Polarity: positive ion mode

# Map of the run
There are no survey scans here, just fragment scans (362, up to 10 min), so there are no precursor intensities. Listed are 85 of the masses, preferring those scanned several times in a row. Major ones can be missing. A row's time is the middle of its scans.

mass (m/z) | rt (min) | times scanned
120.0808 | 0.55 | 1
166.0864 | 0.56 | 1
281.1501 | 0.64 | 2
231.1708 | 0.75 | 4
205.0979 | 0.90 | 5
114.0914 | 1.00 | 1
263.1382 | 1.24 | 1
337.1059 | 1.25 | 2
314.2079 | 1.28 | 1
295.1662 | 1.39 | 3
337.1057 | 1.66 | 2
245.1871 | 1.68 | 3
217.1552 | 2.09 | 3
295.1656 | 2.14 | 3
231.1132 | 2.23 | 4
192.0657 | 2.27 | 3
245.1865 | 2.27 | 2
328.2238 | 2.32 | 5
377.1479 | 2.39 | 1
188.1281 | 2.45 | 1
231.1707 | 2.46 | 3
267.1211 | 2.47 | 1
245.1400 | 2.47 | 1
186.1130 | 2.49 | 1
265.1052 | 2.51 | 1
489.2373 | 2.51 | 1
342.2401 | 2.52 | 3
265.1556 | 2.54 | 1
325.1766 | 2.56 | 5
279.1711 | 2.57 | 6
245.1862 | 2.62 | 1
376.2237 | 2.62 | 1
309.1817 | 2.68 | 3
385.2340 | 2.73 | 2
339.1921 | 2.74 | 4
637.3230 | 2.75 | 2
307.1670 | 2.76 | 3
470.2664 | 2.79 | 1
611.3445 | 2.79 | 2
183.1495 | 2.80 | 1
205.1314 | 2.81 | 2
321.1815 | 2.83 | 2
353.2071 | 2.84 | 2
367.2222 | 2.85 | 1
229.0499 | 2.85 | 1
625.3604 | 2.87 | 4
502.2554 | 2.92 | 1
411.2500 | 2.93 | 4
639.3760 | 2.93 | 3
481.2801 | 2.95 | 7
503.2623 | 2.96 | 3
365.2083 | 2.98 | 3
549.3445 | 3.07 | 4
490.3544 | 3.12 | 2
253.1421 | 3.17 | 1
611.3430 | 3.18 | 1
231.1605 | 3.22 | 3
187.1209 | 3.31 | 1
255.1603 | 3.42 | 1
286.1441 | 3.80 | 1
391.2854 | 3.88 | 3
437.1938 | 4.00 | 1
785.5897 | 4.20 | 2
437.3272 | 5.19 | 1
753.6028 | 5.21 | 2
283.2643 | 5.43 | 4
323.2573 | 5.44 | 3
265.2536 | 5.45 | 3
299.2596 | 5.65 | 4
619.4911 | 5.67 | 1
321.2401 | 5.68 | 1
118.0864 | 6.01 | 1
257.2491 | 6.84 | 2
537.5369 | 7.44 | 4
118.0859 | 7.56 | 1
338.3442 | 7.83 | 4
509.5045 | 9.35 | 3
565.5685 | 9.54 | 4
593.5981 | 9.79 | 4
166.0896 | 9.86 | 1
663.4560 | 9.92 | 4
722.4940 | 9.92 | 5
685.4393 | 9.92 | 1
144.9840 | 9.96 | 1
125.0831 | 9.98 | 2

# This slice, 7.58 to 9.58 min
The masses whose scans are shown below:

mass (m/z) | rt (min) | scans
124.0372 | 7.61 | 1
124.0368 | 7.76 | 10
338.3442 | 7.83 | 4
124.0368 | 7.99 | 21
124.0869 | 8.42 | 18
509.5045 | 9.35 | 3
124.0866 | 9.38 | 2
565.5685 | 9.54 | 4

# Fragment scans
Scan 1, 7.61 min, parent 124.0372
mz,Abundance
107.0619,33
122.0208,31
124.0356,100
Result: Ion formula probably C4H7NNaO2+. A better scan would help confirm this.

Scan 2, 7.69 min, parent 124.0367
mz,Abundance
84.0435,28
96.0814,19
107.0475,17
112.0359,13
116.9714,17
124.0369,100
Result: Ion formula probably C4H7NNaO2+.

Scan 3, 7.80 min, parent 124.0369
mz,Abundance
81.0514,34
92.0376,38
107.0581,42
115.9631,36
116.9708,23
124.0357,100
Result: Ion formula probably C4H7NNaO2+. A better scan would help confirm this.

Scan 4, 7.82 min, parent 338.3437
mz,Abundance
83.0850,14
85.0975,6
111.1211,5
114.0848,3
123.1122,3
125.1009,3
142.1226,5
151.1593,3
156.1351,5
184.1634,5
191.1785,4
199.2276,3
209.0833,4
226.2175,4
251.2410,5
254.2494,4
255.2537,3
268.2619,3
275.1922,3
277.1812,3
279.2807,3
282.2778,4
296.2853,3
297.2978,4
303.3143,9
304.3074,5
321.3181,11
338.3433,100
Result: Composition C22H44NO+; not identified further. A better scan would help confirm this.

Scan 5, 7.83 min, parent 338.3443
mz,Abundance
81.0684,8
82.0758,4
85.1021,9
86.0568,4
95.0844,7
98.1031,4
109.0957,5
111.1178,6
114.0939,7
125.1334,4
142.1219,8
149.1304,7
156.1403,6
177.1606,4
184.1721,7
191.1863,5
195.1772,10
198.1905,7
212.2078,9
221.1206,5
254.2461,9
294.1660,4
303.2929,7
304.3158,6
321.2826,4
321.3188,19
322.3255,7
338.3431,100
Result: Composition C22H44NO+; not identified further. A better scan would help confirm this.

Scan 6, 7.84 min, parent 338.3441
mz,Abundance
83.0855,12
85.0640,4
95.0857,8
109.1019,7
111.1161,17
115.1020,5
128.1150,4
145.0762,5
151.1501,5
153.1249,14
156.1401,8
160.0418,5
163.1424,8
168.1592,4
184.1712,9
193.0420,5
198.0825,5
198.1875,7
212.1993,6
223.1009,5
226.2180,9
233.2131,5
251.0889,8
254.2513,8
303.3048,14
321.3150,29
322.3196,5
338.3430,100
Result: Ion formula probably C22H44NO+.

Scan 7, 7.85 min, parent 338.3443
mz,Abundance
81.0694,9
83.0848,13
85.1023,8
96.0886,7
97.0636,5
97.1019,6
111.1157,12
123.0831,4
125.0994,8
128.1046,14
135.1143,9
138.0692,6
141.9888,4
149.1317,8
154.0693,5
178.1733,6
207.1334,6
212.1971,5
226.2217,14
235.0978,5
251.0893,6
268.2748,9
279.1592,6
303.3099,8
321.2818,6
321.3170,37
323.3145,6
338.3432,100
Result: Composition C22H44NO+; not identified further. A better scan would help confirm this.

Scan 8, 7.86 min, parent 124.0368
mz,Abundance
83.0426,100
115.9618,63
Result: Ion formula probably C4H7NNaO2+. A better scan would help confirm this.

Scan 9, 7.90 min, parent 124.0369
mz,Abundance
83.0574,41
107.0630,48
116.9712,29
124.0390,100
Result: Ion formula probably C4H7NNaO2+. A better scan would help confirm this.

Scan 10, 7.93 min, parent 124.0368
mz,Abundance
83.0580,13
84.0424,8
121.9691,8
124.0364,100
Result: Ion formula probably C4H7NNaO2+. A better scan would help confirm this.

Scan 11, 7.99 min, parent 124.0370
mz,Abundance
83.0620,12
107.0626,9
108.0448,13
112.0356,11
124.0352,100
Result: Ion formula probably C4H7NNaO2+. A better scan would help confirm this.

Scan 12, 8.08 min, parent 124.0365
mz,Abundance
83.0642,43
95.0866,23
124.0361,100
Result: Ion formula probably C4H7NNaO2+. A better scan would help confirm this.

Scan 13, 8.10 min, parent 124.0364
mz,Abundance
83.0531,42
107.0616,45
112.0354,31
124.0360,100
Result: Ion formula probably C4H7NNaO2+. A better scan would help confirm this.

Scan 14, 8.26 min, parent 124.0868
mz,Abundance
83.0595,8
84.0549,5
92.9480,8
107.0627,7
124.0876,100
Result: Composition C6H10N3+; not identified further.

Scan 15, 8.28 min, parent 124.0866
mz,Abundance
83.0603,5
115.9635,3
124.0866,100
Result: Composition C6H10N3+; not identified further. A better scan would help confirm this. (p = 0.90).
Fragment ions:
- 83.0603 C4H7N2+
- 124.0866 precursor

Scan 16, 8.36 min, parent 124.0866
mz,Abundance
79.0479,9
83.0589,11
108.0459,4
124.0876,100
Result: Ion formula probably C6H10N3+. A better scan would help confirm this.

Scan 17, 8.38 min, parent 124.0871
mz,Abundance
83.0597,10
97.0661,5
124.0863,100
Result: Composition C6H10N3+; not identified further. A better scan would help confirm this. (p = 0.98).
Fragment ions:
- 83.0597 C4H7N2+
- 124.0863 precursor

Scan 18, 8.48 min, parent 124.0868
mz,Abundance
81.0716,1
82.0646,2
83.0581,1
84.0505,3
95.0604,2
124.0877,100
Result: Composition C6H10N3+; not identified further.

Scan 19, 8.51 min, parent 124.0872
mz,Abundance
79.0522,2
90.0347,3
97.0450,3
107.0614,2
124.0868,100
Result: C6H10N3+; most likely C6H9N3 as [M+H]+. No structure assigned.

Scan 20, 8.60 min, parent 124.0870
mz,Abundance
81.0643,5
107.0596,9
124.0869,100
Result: C6H10N3+; most likely C6H9N3 as [M+H]+. No structure assigned. A better scan would help confirm this. (p = 0.90).
Structure candidates for C6H9N3 [M+H]+, most likely first:
- 2-amino-4,6-dimethylpyrimidine, Cc1cc(C)nc(N)n1 (0.29)
- 3,3'-Iminobispropanenitrile, N#CCCNCCC#N (0.09)
- 2,5-dimethylpyrimidin-4-amine, Cc1ncc(C)c(N)n1 (0.09)
- something else (0.53)
Fragment ions:
- 107.0596 C6H7N2+
- 124.0869 precursor

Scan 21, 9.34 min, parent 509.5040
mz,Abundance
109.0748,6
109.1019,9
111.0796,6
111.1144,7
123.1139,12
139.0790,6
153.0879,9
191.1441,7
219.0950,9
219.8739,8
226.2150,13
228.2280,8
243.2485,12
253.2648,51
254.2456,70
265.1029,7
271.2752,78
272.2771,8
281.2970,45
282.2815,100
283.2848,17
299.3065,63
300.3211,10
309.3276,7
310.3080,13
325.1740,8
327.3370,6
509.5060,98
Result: Composition C32H65N2O2+; not identified further. A better scan would help confirm this.

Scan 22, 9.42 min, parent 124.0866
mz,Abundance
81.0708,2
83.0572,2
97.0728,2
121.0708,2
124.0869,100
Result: Composition C6H10N3+; not identified further.

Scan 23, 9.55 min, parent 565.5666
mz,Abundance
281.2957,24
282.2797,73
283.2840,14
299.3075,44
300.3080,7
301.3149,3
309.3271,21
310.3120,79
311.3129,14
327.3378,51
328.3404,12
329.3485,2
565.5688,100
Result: [M+H]+ of C36H72N2O2; probably N-[2-(hexadecanoylamino)ethyl]octadecanamide, CCCCCCCCCCCCCCCCCC(=O)NCCNC(=O)CCCCCCCCCCCCCCC or a near isomer. (p = 0.73). Class: Fatty Acyls.
Fragment ions:
- 281.2957 C18H37N2+
- 282.2797 C18H36NO+
- 309.3271 C20H41N2+
- 310.3120 C20H40NO+
- 327.3378 C20H43N2O+
- 565.5688 precursor

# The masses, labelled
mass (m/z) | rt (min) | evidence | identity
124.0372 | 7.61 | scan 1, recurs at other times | tentatively C4H7NNaO2+ (perhaps background, or a peak's tail)
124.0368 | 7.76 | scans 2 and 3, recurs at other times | tentatively C4H7NNaO2+ (perhaps background, or a peak's tail)
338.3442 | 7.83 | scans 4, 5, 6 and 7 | probably C22H44NO+
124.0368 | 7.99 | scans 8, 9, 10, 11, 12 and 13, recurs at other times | tentatively C4H7NNaO2+ (perhaps background, or a peak's tail)
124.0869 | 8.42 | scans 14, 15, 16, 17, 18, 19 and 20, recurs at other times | probably C6H9N3 [M+H]+ (perhaps background, or a peak's tail)
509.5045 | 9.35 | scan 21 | probably C32H65N2O2+
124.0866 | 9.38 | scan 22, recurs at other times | probably C6H10N3+ (perhaps background, or a peak's tail)
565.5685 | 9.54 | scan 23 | likely N-[2-(hexadecanoylamino)ethyl]octadecanamide or an isomer, C36H72N2O2 [M+H]+, usually a lab contaminant